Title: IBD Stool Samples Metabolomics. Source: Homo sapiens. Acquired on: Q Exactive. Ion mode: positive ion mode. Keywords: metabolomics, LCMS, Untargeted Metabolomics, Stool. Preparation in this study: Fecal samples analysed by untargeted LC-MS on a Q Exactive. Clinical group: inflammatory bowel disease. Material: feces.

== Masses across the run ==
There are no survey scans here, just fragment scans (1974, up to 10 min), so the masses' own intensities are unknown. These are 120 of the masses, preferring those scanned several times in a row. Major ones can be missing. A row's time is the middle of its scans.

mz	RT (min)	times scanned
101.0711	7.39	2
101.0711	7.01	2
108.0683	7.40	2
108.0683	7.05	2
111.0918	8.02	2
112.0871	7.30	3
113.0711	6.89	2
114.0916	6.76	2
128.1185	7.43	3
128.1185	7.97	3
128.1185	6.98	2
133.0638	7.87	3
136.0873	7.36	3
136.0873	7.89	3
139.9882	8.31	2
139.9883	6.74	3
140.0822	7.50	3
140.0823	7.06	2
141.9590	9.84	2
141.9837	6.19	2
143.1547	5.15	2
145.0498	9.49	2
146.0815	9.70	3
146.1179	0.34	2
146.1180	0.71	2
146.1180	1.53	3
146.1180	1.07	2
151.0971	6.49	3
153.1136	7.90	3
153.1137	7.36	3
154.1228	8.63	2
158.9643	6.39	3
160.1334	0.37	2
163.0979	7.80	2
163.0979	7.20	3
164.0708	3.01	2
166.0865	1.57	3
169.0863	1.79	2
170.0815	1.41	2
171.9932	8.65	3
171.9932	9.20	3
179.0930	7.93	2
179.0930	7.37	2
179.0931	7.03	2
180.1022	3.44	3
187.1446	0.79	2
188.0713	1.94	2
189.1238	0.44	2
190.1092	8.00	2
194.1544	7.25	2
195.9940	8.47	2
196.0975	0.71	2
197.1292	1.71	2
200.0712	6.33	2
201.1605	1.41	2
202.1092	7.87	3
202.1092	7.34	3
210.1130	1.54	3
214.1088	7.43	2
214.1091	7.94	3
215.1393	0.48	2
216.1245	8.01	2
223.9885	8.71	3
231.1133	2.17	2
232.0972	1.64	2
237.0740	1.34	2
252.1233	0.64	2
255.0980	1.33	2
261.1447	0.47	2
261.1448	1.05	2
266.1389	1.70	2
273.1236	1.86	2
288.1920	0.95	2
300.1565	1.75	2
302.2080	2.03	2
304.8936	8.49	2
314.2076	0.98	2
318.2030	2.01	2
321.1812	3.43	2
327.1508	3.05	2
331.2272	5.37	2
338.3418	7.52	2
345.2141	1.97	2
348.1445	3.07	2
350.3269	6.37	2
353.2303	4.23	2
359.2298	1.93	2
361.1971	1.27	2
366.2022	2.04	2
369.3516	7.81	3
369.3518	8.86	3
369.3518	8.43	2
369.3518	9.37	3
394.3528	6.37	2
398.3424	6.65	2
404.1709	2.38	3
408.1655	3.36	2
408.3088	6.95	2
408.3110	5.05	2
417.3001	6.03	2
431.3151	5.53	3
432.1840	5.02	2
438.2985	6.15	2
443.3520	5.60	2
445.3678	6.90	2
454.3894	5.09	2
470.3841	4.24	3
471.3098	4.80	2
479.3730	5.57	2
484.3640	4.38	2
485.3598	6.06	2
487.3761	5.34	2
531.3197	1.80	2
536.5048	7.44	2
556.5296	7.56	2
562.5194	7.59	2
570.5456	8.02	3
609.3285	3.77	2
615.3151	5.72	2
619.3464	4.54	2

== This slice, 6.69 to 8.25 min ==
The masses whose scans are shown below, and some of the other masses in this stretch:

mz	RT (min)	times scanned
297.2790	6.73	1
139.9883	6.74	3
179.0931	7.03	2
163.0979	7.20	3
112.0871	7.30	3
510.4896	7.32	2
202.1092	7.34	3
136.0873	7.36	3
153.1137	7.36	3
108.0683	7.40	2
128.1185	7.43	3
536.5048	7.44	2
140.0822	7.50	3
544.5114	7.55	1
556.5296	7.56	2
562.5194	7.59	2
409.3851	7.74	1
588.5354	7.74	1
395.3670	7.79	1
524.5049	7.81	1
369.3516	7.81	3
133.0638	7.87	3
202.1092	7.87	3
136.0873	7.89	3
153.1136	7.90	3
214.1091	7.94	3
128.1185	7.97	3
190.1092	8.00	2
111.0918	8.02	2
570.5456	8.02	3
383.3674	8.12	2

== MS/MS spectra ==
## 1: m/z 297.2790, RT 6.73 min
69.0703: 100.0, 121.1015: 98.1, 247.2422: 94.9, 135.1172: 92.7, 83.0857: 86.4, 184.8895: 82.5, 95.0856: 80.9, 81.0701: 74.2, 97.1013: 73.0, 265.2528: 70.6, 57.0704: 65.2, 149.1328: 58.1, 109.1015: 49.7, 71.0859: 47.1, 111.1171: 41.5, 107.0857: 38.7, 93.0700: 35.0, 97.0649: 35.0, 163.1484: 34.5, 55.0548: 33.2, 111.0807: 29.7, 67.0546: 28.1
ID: Ion formula C19H37O2+; adduct and structure open. Confidence 1.00. Likely class: Fatty Acyls.
Peaks: m/z 55.0548 C4H7+ | m/z 57.0704 C4H9+ | m/z 67.0546 C5H7+ | m/z 69.0703 C5H9+ | m/z 71.0859 C5H11+ | m/z 81.0701 C6H9+ | m/z 83.0857 C6H11+ | m/z 93.0700 C7H9+ | m/z 95.0856 C7H11+ | m/z 97.0649 C6H9O+ | m/z 97.1013 C7H13+ | m/z 107.0857 C8H11+ | m/z 109.1015 C8H13+ | m/z 111.0807 C7H11O+ | m/z 111.1171 C8H15+ | m/z 121.1015 C9H13+ | m/z 135.1172 C10H15+ | m/z 149.1328 C11H17+ | m/z 163.1484 C12H19+ | m/z 247.2422 C18H31+ | m/z 265.2528 C18H33O+ (CH4O lost)

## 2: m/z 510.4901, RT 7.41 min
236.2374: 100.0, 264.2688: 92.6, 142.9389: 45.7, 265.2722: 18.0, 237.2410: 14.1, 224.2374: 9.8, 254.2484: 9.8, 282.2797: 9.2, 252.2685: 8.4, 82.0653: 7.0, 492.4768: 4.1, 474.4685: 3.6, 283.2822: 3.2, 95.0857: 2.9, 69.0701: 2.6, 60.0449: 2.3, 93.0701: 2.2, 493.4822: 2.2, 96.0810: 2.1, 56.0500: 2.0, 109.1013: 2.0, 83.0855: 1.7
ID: Cer 32:1;O2, C32H63NO3, [M+H]+; ceramide by its class-specific fragments.
Peaks: m/z 82.0653 C5H8N+ | m/z 224.2374 C15H30N+ | m/z 236.2374 C16H30N+ | m/z 252.2685 C17H34N+ | m/z 254.2484 C16H32NO+ | m/z 264.2688 C18H34N+ | m/z 282.2797 C18H36NO+ | m/z 492.4768 C32H62NO2+ (H2O lost)

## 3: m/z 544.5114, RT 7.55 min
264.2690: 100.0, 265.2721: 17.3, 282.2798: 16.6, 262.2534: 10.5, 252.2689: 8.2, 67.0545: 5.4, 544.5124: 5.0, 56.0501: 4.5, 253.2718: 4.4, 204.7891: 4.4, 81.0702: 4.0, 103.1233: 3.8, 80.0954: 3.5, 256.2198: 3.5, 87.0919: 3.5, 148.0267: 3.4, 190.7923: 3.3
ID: [M+H-H2O]+ of Cer 18:1;O2/18:2, C36H67NO3 (rule-based lipid annotation).
Peaks: m/z 56.0501 C3H6N+ | m/z 67.0545 C5H7+ | m/z 252.2689 C17H34N+ | m/z 262.2534 C18H32N+ | m/z 264.2690 C18H34N+ | m/z 282.2798 C18H36NO+ | m/z 544.5124 C36H66NO2+ precursor

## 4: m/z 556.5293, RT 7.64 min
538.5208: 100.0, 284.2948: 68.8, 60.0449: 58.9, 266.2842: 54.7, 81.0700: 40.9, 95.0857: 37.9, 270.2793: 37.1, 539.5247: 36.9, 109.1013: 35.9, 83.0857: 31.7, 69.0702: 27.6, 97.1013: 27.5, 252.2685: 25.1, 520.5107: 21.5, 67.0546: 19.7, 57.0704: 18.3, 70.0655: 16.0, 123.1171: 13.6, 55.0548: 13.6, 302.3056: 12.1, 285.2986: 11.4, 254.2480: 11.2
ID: C34H70NO4+; most likely C34H69NO4 as [M+H]+. No structure assigned. Confidence 0.97.
Peaks: m/z 55.0548 C4H7+ | m/z 57.0704 C4H9+ | m/z 60.0449 C2H6NO+ | m/z 67.0546 C5H7+ | m/z 69.0702 C5H9+ | m/z 70.0655 C4H8N+ | m/z 81.0700 C6H9+ | m/z 83.0857 C6H11+ | m/z 95.0857 C7H11+ | m/z 97.1013 C7H13+ | m/z 109.1013 C8H13+ | m/z 123.1171 C9H15+ | m/z 252.2685 C17H34N+ | m/z 254.2480 C16H32NO+ | m/z 266.2842 C18H36N+ | m/z 270.2793 C17H36NO+ | m/z 284.2948 C18H38NO+ | m/z 302.3056 C18H40NO2+ | m/z 520.5107 C34H66NO2+ (2 H2O lost) | m/z 538.5208 C34H68NO3+ (H2O lost)

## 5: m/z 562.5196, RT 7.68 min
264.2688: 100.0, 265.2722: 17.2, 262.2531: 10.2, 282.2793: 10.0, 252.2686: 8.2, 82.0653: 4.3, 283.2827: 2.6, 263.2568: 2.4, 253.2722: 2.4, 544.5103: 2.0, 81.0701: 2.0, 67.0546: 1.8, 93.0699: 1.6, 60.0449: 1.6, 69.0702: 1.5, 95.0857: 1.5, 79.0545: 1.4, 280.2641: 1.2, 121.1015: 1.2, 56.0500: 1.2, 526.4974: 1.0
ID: Level 3: Cer 18:1;O2/18:2 | C36H67NO3 | [M+H]+.
Peaks: m/z 82.0653 C5H8N+ | m/z 252.2686 C17H34N+ | m/z 262.2531 C18H32N+ | m/z 264.2688 C18H34N+ | m/z 282.2793 C18H36NO+

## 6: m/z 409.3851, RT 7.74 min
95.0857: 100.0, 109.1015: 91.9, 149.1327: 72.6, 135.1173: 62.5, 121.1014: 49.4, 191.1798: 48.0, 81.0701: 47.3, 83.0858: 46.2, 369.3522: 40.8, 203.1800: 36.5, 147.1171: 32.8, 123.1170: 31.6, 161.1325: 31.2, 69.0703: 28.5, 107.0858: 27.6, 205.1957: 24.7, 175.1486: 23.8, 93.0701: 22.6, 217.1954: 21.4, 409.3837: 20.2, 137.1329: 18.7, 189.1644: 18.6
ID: Ion formula C30H49+; adduct and structure open. Confidence 1.00.
Peaks: m/z 69.0703 C5H9+ | m/z 81.0701 C6H9+ | m/z 83.0858 C6H11+ | m/z 93.0701 C7H9+ | m/z 95.0857 C7H11+ | m/z 107.0858 C8H11+ | m/z 109.1015 C8H13+ | m/z 121.1014 C9H13+ | m/z 123.1170 C9H15+ | m/z 135.1173 C10H15+ | m/z 137.1329 C10H17+ | m/z 147.1171 C11H15+ | m/z 149.1327 C11H17+ | m/z 161.1325 C12H17+ | m/z 175.1486 C13H19+ | m/z 189.1644 C14H21+ | m/z 191.1798 C14H23+ | m/z 203.1800 C15H23+ | m/z 205.1957 C15H25+ | m/z 217.1954 C16H25+ | m/z 369.3522 C27H45+ (C3H4 lost) | m/z 409.3837 C30H49+ precursor

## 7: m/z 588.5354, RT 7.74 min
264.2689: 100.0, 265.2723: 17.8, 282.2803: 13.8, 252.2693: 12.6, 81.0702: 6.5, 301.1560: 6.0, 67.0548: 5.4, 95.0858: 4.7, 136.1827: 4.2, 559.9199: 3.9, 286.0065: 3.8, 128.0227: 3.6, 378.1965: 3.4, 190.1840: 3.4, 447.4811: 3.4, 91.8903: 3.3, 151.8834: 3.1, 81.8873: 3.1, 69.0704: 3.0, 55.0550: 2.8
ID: C38H70NO3+; most likely C38H69NO3 as [M+H]+. No structure assigned. Confidence 0.95. Likely class: Sphingolipids.
Peaks: m/z 67.0548 C5H7+ | m/z 81.0702 C6H9+ | m/z 95.0858 C7H11+ | m/z 252.2693 C17H34N+ | m/z 264.2689 C18H34N+ | m/z 282.2803 C18H36NO+

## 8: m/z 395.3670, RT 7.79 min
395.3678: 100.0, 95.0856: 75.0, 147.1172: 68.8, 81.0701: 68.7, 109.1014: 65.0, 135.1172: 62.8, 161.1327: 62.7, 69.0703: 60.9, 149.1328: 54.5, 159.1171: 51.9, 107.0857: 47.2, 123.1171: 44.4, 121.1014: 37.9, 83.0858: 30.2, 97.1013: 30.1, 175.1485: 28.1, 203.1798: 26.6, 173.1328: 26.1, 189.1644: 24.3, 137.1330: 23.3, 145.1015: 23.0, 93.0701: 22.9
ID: Ion formula C29H47+; adduct and structure open. Confidence 0.99.
Peaks: m/z 69.0703 C5H9+ | m/z 81.0701 C6H9+ | m/z 83.0858 C6H11+ | m/z 93.0701 C7H9+ | m/z 95.0856 C7H11+ | m/z 97.1013 C7H13+ | m/z 107.0857 C8H11+ | m/z 109.1014 C8H13+ | m/z 121.1014 C9H13+ | m/z 123.1171 C9H15+ | m/z 135.1172 C10H15+ | m/z 137.1330 C10H17+ | m/z 145.1015 C11H13+ | m/z 147.1172 C11H15+ | m/z 149.1328 C11H17+ | m/z 159.1171 C12H15+ | m/z 161.1327 C12H17+ | m/z 173.1328 C13H17+ | m/z 175.1485 C13H19+ | m/z 189.1644 C14H21+ | m/z 203.1798 C15H23+ | m/z 395.3678 C29H47+ precursor

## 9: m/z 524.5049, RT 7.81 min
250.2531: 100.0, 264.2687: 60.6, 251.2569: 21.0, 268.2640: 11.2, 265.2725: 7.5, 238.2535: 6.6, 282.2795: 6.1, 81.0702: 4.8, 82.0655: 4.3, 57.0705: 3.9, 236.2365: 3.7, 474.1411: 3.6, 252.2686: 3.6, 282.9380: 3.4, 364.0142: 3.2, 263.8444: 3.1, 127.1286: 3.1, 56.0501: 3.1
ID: ceramide; Cer 33:1;O2; C33H65NO3; [M+H]+.
Peaks: m/z 81.0702 C6H9+ | m/z 82.0655 C5H8N+ | m/z 238.2535 C16H32N+ | m/z 250.2531 C17H32N+ | m/z 264.2687 C18H34N+ | m/z 268.2640 C17H34NO+ | m/z 282.2795 C18H36NO+

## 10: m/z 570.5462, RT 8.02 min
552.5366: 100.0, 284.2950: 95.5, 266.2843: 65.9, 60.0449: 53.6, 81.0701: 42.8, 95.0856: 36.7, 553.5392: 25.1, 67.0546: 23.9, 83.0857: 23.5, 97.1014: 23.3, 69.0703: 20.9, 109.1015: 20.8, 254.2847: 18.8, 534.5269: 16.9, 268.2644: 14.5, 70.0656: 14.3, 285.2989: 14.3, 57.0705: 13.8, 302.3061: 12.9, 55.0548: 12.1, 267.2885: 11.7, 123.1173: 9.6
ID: C35H72NO4+; most likely C35H71NO4 as [M+H]+. No structure assigned. Confidence 0.98.
Peaks: m/z 55.0548 C4H7+ | m/z 57.0705 C4H9+ | m/z 60.0449 C2H6NO+ | m/z 67.0546 C5H7+ | m/z 69.0703 C5H9+ | m/z 70.0656 C4H8N+ | m/z 81.0701 C6H9+ | m/z 83.0857 C6H11+ | m/z 95.0856 C7H11+ | m/z 97.1014 C7H13+ | m/z 109.1015 C8H13+ | m/z 123.1173 C9H15+ | m/z 254.2847 C17H36N+ | m/z 266.2843 C18H36N+ | m/z 268.2644 C17H34NO+ | m/z 284.2950 C18H38NO+ | m/z 302.3061 C18H40NO2+ | m/z 534.5269 C35H68NO2+ (2 H2O lost) | m/z 552.5366 C35H70NO3+ (H2O lost)

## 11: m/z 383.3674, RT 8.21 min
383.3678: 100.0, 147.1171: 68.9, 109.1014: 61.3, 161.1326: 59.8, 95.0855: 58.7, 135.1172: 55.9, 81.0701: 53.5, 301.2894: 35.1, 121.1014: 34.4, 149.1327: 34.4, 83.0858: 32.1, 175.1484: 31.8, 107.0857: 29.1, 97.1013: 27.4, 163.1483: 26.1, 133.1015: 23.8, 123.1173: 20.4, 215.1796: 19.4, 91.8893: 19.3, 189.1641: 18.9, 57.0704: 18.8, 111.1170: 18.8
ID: Ion formula C28H47+; adduct and structure open. Confidence 1.00.
Peaks: m/z 57.0704 C4H9+ | m/z 81.0701 C6H9+ | m/z 83.0858 C6H11+ | m/z 95.0855 C7H11+ | m/z 97.1013 C7H13+ | m/z 107.0857 C8H11+ | m/z 109.1014 C8H13+ | m/z 111.1170 C8H15+ | m/z 121.1014 C9H13+ | m/z 123.1173 C9H15+ | m/z 133.1015 C10H13+ | m/z 135.1172 C10H15+ | m/z 147.1171 C11H15+ | m/z 149.1327 C11H17+ | m/z 161.1326 C12H17+ | m/z 163.1483 C12H19+ | m/z 175.1484 C13H19+ | m/z 189.1641 C14H21+ | m/z 215.1796 C16H23+ | m/z 301.2894 C22H37+ (C6H10 lost) | m/z 383.3678 C28H47+ precursor
Candidates, with the chance of each: Campesterol, CC(C)C(C)CCC(C)C1CCC2C3CC=C4CC(O)CCC4(C)C3CCC12C as [M+H-H2O]+ (0.26) | 6alpha-hydroxycampestanol, CC(C)C(C)CCC(C)C1CCC2C3CC(O)C4CC(O)CCC4(C)C3CCC12C as [M+H-2H2O]+ (0.04) | other (0.70)

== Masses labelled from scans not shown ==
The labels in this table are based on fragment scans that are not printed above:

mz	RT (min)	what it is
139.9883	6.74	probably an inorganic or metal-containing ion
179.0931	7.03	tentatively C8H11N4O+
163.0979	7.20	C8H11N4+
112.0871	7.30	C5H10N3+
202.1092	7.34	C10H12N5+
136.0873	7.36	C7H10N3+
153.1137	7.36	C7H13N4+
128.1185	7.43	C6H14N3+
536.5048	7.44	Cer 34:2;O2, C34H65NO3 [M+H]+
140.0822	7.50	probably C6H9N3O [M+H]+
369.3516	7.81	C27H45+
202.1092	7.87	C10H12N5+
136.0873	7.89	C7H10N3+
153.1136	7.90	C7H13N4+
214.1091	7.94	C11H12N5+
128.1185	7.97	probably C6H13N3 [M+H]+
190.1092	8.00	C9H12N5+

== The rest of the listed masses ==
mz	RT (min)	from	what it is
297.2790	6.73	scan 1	C19H37O2+
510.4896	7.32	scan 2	Cer 32:1;O2, C32H63NO3 [M+H]+
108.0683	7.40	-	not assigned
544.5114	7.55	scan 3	Cer 18:1;O2/18:2, C36H67NO3 [M+H-H2O]+
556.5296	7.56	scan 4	probably C34H69NO4 [M+H]+
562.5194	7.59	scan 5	Cer 18:1;O2/18:2, C36H67NO3 [M+H]+
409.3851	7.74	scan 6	C30H49+
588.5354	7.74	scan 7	probably C38H69NO3 [M+H]+
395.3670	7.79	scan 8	C29H47+
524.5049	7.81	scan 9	Cer 33:1;O2, C33H65NO3 [M+H]+
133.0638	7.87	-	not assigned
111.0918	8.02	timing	probably [M+H-NH3]+ of the molecule that gives 128.1185 (C6H13N3)
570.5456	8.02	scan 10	probably C35H71NO4 [M+H]+
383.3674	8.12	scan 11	C28H47+

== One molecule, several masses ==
- At 7.97 min, 2 masses probably come from one molecule, C6H13N3: 128.1185 [M+H]+ and 111.0918 [M+H-NH3]+.